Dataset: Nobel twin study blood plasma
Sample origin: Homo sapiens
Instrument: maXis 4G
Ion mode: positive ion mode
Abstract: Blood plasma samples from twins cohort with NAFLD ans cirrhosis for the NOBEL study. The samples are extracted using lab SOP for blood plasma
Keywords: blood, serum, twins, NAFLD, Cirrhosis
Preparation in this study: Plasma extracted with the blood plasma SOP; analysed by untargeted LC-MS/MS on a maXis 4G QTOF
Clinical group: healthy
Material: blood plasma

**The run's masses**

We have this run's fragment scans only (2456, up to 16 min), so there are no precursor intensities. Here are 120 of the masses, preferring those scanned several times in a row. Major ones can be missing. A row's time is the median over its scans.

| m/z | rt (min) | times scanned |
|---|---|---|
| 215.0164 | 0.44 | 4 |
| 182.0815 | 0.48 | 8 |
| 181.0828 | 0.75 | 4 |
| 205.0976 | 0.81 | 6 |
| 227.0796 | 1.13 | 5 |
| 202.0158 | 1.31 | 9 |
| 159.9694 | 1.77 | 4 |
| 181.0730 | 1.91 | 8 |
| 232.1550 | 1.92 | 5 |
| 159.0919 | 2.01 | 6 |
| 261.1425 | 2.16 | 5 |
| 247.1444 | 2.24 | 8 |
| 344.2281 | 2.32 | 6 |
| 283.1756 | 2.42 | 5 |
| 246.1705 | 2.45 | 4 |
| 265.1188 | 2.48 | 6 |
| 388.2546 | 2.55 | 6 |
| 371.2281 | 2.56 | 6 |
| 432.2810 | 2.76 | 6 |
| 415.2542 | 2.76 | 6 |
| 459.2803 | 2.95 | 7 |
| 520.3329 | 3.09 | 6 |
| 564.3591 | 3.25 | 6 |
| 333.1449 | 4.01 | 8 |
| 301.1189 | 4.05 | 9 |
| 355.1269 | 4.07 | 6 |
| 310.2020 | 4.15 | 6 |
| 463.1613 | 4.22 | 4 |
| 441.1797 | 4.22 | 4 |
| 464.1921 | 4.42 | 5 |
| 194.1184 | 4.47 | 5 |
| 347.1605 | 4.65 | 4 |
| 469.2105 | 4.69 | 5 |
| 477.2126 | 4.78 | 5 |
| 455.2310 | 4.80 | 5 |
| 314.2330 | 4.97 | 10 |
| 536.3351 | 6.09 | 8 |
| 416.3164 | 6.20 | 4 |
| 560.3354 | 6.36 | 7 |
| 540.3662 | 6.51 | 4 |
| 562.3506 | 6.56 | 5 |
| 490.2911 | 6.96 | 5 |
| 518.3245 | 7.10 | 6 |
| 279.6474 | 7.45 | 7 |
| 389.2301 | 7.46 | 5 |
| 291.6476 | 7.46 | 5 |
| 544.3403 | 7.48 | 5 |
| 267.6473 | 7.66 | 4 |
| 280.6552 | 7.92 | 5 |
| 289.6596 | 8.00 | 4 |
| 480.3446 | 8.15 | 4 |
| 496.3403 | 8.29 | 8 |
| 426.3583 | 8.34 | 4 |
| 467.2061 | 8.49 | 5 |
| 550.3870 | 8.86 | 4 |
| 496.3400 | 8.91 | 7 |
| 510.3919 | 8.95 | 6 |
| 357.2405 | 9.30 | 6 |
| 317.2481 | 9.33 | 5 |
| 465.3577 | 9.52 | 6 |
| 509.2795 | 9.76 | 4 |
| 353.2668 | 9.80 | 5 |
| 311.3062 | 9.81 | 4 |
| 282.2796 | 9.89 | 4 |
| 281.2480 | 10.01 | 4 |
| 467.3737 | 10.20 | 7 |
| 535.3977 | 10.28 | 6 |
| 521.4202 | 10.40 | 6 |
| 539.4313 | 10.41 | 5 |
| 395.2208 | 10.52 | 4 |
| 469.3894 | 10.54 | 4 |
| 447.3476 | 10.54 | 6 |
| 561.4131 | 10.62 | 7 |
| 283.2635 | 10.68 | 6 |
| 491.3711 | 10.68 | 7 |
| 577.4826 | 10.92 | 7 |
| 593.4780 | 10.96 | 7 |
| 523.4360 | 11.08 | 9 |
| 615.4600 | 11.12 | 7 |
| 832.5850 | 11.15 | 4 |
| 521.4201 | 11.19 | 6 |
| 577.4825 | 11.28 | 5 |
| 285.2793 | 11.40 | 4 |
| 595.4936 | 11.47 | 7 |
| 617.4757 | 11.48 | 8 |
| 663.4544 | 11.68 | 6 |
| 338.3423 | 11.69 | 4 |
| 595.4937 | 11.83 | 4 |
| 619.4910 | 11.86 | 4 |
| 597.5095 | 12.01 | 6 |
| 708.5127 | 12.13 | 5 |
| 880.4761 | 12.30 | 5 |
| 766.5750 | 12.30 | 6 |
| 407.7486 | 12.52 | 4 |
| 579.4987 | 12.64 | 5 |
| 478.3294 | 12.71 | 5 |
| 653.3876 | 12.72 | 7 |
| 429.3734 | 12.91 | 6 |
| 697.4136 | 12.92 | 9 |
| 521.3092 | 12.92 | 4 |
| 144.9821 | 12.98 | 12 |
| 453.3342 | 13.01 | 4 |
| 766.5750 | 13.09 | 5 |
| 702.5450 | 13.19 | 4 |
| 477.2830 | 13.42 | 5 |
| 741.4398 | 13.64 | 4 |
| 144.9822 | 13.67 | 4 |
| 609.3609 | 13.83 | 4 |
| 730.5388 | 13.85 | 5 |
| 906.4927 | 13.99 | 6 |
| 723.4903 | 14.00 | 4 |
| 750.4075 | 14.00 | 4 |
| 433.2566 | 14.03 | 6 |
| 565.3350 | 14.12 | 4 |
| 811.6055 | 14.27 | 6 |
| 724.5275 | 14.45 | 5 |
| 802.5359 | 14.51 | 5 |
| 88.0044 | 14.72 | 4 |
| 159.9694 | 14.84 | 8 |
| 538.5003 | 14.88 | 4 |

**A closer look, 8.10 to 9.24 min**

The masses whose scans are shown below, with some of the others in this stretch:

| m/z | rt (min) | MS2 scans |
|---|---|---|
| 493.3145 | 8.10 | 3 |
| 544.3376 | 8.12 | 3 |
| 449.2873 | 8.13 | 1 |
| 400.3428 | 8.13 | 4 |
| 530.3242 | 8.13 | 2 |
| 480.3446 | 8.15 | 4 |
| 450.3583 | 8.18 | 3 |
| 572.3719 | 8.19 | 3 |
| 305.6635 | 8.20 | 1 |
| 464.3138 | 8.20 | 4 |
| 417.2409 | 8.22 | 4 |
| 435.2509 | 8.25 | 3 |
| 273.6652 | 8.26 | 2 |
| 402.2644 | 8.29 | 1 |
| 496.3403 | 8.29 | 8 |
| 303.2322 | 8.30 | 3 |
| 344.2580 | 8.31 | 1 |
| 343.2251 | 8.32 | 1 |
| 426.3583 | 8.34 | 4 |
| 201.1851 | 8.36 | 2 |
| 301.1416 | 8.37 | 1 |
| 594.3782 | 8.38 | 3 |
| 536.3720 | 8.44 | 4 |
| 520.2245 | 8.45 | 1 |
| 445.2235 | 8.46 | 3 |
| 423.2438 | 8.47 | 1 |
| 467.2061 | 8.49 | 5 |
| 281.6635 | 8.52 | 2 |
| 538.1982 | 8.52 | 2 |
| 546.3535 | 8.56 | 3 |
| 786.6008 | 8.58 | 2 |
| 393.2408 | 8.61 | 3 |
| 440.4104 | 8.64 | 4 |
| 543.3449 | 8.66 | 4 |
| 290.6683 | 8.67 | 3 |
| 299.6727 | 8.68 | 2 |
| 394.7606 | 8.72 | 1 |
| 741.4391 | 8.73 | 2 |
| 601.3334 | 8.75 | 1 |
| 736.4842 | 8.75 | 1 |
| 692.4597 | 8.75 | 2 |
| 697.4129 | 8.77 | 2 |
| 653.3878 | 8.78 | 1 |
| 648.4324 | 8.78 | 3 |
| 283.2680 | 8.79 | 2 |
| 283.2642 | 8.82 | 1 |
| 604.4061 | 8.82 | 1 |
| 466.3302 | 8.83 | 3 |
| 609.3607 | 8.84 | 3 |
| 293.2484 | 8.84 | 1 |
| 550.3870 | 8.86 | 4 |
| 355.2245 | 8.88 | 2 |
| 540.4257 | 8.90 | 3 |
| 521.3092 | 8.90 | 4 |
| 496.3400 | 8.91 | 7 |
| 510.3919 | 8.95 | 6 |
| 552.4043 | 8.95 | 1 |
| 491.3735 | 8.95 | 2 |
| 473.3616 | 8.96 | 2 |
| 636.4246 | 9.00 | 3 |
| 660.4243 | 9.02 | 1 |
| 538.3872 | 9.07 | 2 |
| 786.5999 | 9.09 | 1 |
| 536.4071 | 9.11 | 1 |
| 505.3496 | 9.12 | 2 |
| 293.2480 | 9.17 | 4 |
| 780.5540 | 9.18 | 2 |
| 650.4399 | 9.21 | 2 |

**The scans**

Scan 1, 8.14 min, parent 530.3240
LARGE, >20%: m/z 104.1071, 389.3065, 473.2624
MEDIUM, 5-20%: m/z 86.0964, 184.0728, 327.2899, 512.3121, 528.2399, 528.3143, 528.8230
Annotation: Ion formula C27H49NO7P+; adduct and structure open. Class: Glycerophospholipids.
Assigned peaks: 86.0964 = C5H12N+ | 104.1071 = C5H14NO+ | 184.0728 = C5H15NO4P+ | 327.2899 = C20H39O3+ | 389.3065 = C25H41O3+ | 512.3121 = C27H47NO6P+ (H2O lost)

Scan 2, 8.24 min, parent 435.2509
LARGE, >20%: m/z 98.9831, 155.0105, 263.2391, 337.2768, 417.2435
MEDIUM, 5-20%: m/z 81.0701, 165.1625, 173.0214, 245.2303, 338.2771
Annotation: Ion formula C21H40O7P+; adduct and structure open. A better scan would help confirm this.

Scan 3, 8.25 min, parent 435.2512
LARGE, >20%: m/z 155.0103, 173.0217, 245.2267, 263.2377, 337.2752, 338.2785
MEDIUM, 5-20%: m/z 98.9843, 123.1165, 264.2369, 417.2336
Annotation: Tentatively the lipid LPA 18:2 (C21H39O7P, [M+H]+).
Assigned peaks: 98.9843 = H4O4P+ | 123.1165 = C9H15+ | 155.0103 = C3H8O5P+ | 173.0217 = C3H10O6P+ | 245.2267 = C18H29+ | 263.2377 = C18H31O+ | 337.2752 = C21H37O3+ (H3PO4 lost)

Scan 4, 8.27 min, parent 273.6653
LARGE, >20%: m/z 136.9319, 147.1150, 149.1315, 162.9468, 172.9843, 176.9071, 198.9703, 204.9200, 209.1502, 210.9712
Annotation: Likely inorganic or metal-containing ion. A better scan would help confirm this.

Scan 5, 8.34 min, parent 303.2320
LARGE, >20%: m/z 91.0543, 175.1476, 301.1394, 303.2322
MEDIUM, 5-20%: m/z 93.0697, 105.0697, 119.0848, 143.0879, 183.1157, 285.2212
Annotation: Ion formula C20H31O2+; adduct and structure open.
Assigned peaks: 91.0543 = C7H7+ | 93.0697 = C7H9+ | 105.0697 = C8H9+ | 119.0848 = C9H11+ | 175.1476 = C13H19+ | 285.2212 = C20H29O+ (H2O lost) | 303.2322 = C20H31O2+ precursor

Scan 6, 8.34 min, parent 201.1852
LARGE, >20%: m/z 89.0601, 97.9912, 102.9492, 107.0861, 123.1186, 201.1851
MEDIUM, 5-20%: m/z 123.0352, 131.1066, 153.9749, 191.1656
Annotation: C12H25O2+; most likely C12H24O2 as [M+H]+. No structure assigned.

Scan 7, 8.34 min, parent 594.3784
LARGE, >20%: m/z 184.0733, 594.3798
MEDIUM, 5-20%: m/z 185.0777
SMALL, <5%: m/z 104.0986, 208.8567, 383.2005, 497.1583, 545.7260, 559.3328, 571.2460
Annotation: Tentatively the lipid PC 21:1;O (C29H56NO9P, [M+H]+).
Assigned peaks: 184.0733 = C5H15NO4P+ | 594.3798 = C29H57NO9P+ precursor

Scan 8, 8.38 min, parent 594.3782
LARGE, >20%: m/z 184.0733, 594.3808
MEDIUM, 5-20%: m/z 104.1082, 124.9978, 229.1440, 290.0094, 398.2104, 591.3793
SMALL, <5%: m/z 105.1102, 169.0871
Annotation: Tentatively the lipid PC 21:1;O (C29H56NO9P, [M+H]+).
Assigned peaks: 184.0733 = C5H15NO4P+ | 229.1440 = C12H21O4+

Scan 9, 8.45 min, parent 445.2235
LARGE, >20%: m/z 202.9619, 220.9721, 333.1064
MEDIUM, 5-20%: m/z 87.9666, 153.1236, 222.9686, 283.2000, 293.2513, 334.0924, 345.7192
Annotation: Tentatively Docusate, CCCCC(CC)COC(=O)CC(C(=O)OCC(CC)CCCC)S(=O)(=O)O (C20H38O7S, [M+Na]+). Class: Fatty Acyls.
Ranked candidates for C20H38O7S [M+Na]+: Docusate, CCCCC(CC)COC(=O)CC(C(=O)OCC(CC)CCCC)S(=O)(=O)O (56%) | other (44%)
Assigned peaks: 202.9619 = C4H4NaO6S+ | 220.9721 = C4H6NaO7S+

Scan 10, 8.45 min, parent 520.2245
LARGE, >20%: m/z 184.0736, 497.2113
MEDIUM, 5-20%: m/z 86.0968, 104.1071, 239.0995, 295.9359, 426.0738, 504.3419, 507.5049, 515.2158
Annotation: By mass alone: 104.1071 C5H14NO+, 86.0968 C5H12N+.

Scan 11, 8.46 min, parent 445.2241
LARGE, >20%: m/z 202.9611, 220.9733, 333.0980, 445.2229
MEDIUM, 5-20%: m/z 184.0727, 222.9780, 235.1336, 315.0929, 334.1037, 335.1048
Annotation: Tentatively Docusate, CCCCC(CC)COC(=O)CC(C(=O)OCC(CC)CCCC)S(=O)(=O)O (C20H38O7S, [M+Na]+).
Ranked candidates for C20H38O7S [M+Na]+: Docusate, CCCCC(CC)COC(=O)CC(C(=O)OCC(CC)CCCC)S(=O)(=O)O (56%) | other (44%)
Assigned peaks: 220.9733 = C4H6NaO7S+ | 235.1336 = C14H19O3+ | 333.0980 = C12H22NaO7S+ | 445.2229 = C20H38NaO7S+ precursor

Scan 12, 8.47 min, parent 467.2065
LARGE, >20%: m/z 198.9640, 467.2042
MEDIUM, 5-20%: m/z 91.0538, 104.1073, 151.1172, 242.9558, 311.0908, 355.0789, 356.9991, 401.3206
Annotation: Comes out with scan 9, and together they fit one molecule, C20H38O7S, as [M+Na]+ there and [M+2Na-H]+ here. Without that clue: By mass alone: 104.1073 C5H14NO+, 91.0538 C7H7+. Commonly read as 104.1073 (choline), 91.0538 (benzyl or tropylium), though other structures fit.

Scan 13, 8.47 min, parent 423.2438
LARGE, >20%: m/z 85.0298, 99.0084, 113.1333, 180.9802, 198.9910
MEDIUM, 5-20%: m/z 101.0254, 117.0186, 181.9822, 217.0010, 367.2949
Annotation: By mass alone: 117.0186 C4H5O4+, 113.1333 C8H17+, 99.0084 C4H3O3+.

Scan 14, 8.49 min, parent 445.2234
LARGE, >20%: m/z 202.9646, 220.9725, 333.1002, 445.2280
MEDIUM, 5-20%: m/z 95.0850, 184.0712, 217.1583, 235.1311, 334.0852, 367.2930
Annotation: C20H38NaO7S+; most likely C20H38O7S as [M+Na]+. No structure assigned.

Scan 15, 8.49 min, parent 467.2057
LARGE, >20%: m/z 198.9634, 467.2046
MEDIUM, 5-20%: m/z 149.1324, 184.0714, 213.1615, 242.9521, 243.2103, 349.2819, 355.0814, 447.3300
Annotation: Appears at about the same time as scan 9, and together they fit one molecule, C20H38O7S, as [M+Na]+ there and [M+2Na-H]+ here. Without that clue: By mass alone: 149.1324 C11H17+.

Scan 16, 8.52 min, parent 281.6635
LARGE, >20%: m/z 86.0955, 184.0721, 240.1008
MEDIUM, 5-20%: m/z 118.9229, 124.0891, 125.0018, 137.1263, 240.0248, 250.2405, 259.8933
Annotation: Unassigned.

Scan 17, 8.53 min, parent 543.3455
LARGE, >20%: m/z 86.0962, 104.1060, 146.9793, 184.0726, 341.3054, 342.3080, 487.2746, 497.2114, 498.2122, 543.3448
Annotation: By mass alone: 86.0962 C5H12N+.

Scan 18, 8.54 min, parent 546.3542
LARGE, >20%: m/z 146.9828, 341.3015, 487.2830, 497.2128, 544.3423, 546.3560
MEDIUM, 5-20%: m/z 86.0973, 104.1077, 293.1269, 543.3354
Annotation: Tentatively the lipid LPC 18:0 or its isomer PC O-18:0 (C26H54NO7P, [M+Na]+).

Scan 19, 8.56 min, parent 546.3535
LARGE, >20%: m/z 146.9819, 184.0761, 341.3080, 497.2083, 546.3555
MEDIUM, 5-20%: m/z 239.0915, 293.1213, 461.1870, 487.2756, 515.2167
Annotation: Ion formula probably C26H54NNaO7P+.

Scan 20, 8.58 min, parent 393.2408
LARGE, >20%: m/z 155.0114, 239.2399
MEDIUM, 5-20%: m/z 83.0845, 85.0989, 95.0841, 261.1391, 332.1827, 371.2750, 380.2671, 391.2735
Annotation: Ion formula probably C19H38O6P+.

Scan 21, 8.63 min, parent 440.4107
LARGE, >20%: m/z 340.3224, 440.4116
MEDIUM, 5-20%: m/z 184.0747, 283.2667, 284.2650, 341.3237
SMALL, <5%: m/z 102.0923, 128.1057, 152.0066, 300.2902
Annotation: Ion formula probably C27H54NO3+.
Assigned peaks: 102.0923 = C5H12NO+ | 300.2902 = C18H38NO2+ | 340.3224 = C21H42NO2+ | 440.4116 = C27H54NO3+ precursor

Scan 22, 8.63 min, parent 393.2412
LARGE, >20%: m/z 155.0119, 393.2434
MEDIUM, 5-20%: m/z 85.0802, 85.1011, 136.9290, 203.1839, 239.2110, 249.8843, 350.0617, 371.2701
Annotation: Ion formula probably C19H38O6P+. A better scan would help confirm this.

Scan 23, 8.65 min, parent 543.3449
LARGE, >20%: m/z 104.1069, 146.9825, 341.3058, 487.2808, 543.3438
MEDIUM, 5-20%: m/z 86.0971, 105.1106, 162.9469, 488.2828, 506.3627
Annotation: Ion formula probably C27H53NaO7P+. Another ion of the same compound would help confirm this.
Assigned peaks: 146.9825 = C2H5NaO4P+ | 341.3058 = C21H41O3+ | 487.2808 = C23H45NaO7P+ (C4H8 lost) | 543.3438 = C27H53NaO7P+ precursor

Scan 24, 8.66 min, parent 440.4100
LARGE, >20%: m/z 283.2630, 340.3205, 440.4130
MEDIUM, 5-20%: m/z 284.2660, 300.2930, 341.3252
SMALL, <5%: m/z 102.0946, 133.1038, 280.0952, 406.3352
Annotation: Ion formula probably C27H54NO3+. A better scan would help confirm this.
Assigned peaks: 283.2630 = C18H35O2+ | 340.3205 = C21H42NO2+ | 440.4130 = C27H54NO3+ precursor

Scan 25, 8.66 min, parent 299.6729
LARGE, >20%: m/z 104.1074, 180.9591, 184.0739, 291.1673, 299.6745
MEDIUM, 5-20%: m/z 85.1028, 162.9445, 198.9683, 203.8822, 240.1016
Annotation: No annotation.

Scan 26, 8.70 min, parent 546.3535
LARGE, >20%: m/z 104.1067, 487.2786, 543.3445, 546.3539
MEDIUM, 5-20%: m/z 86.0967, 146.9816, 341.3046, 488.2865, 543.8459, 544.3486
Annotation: Ion formula C26H54NNaO7P+; adduct and structure open. Class: Glycerophospholipids.
Assigned peaks: 86.0967 = C5H12N+ | 104.1067 = C5H14NO+ | 146.9816 = C2H5NaO4P+ | 341.3046 = C21H41O3+ | 487.2786 = C23H45NaO7P+ (C3H9N lost) | 546.3539 = C26H54NNaO7P+ precursor

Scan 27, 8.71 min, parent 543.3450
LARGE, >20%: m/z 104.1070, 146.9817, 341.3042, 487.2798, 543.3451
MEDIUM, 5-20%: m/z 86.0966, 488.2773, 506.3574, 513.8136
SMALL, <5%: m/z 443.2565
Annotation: By mass alone: 104.1070 C5H14NO+, 86.0966 C5H12N+. Commonly read as 104.1070 (choline), though other structures fit.

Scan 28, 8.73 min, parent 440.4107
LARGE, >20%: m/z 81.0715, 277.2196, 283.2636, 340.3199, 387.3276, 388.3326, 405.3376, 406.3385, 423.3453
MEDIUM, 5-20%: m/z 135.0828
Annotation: No confident match or formula.

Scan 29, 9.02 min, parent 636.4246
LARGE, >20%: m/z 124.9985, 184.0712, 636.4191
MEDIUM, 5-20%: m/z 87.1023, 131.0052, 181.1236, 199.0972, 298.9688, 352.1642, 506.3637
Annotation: Ion formula probably C32H63NO9P+.

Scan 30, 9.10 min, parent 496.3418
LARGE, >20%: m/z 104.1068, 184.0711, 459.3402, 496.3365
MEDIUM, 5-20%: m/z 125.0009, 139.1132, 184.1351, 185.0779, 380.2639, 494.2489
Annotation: By mass alone: 104.1068 C5H14NO+. Commonly read as 104.1068 (choline), though other structures fit.

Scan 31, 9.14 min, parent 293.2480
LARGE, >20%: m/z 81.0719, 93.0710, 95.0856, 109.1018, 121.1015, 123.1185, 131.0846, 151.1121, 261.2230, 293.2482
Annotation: Ion formula C19H33O2+; adduct and structure open.

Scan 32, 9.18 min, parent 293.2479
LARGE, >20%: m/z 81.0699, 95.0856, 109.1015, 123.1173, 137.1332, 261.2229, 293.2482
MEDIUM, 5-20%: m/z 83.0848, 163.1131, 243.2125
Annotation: Tentatively the lipid FA 18:3 methyl ester (C19H32O2, [M+H]+).
Assigned peaks: 81.0699 = C6H9+ | 83.0848 = C6H11+ | 95.0856 = C7H11+ | 109.1015 = C8H13+ | 123.1173 = C9H15+ | 137.1332 = C10H17+ | 293.2482 = C19H33O2+ precursor

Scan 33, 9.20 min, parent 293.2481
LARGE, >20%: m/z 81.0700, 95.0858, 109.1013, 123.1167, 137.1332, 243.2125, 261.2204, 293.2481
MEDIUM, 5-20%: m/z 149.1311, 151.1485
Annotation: Tentatively the lipid FA 18:3 methyl ester (C19H32O2, [M+H]+).
Assigned peaks: 81.0700 = C6H9+ | 95.0858 = C7H11+ | 109.1013 = C8H13+ | 123.1167 = C9H15+ | 137.1332 = C10H17+ | 151.1485 = C11H19+ | 293.2481 = C19H33O2+ precursor

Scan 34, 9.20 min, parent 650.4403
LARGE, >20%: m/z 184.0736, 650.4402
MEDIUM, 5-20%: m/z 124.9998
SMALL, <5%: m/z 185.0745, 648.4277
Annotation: Tentatively the lipid PC 25:1;O (C33H64NO9P, [M+H]+).
Assigned peaks: 124.9998 = C2H6O4P+ | 184.0736 = C5H15NO4P+ | 650.4402 = C33H65NO9P+ precursor

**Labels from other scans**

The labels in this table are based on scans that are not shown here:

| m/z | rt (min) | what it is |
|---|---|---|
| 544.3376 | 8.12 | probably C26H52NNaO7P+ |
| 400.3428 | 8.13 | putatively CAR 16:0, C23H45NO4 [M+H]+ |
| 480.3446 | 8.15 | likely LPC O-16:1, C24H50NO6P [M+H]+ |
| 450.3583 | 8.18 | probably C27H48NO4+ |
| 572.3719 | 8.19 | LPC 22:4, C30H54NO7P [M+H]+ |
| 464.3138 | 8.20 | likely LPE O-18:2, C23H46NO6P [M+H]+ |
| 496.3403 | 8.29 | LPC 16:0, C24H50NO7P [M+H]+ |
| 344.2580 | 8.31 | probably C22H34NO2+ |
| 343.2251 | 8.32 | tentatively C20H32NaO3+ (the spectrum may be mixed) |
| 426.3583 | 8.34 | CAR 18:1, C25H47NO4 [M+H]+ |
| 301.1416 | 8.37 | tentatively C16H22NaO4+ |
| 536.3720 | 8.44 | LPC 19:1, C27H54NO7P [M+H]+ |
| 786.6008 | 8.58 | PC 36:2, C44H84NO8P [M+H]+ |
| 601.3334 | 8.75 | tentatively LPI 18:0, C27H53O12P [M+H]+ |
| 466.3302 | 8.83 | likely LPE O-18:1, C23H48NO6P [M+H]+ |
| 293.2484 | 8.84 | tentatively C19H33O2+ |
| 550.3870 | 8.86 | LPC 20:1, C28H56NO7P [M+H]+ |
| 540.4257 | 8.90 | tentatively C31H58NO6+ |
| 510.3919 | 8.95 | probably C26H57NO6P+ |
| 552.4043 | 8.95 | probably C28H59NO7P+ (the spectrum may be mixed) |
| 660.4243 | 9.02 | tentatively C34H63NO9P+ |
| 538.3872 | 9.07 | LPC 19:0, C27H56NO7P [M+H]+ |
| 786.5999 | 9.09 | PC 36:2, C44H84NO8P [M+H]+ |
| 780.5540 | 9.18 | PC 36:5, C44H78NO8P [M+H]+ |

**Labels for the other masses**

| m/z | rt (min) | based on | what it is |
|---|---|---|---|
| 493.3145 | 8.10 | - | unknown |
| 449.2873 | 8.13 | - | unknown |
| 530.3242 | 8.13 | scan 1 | C27H49NO7P+ |
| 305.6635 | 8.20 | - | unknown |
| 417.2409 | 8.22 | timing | probably [M+H-H2O]+ of the molecule that gives 435.2509 (tentatively LPA 18:2) |
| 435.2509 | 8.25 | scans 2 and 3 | tentatively LPA 18:2, C21H39O7P [M+H]+ |
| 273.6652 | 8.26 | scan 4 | probably an inorganic or metal-containing ion |
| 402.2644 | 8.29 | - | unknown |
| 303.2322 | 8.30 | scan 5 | C20H31O2+ |
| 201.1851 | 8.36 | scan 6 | probably C12H24O2 [M+H]+ |
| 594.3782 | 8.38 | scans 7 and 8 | tentatively PC 21:1;O, C29H56NO9P [M+H]+ |
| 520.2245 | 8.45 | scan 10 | unknown |
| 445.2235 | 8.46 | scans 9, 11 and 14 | tentatively Docusate, C20H38O7S [M+Na]+, usually a lab contaminant |
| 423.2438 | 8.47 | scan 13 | unknown |
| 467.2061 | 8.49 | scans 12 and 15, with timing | probably [M+2Na-H]+ of the molecule that gives 445.2235 (tentatively Docusate), usually a lab contaminant |
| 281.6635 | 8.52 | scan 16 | unknown |
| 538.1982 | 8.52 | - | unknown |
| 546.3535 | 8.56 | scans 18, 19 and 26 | tentatively LPC 18:0 or its isomer PC O-18:0, C26H54NO7P [M+Na]+ |
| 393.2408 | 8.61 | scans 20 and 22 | tentatively C19H38O6P+ |
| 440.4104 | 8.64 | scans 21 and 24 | tentatively C27H54NO3+ |
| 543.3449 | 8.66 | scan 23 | tentatively C27H53NaO7P+ |
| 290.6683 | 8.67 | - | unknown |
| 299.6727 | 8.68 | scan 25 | unknown |
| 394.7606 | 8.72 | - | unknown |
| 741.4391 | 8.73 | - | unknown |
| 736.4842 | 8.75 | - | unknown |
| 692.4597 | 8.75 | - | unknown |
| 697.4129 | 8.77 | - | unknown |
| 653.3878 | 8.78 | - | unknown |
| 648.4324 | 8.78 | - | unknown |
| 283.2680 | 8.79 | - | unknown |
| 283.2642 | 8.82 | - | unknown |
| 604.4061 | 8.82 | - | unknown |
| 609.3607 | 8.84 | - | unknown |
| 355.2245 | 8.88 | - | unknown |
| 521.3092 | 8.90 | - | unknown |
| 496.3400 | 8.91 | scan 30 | unknown |
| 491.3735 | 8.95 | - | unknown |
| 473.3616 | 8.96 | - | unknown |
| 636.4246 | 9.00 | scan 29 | tentatively C32H63NO9P+ |
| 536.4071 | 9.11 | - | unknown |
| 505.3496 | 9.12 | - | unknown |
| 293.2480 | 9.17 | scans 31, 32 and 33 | tentatively FA 18:3 methyl ester, C19H32O2 [M+H]+ |
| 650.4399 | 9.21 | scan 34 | tentatively PC 25:1;O, C33H64NO9P [M+H]+ |

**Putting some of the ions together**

- At 8.25 min, 2 masses probably come from one molecule, tentatively LPA 18:2 (C21H39O7P): 435.2509 [M+H]+ and 417.2409 [M+H-H2O]+.
- At 8.46 min, 2 masses probably come from one molecule, tentatively Docusate (C20H38O7S), usually a lab contaminant: 445.2235 [M+Na]+ and 467.2061 [M+2Na-H]+.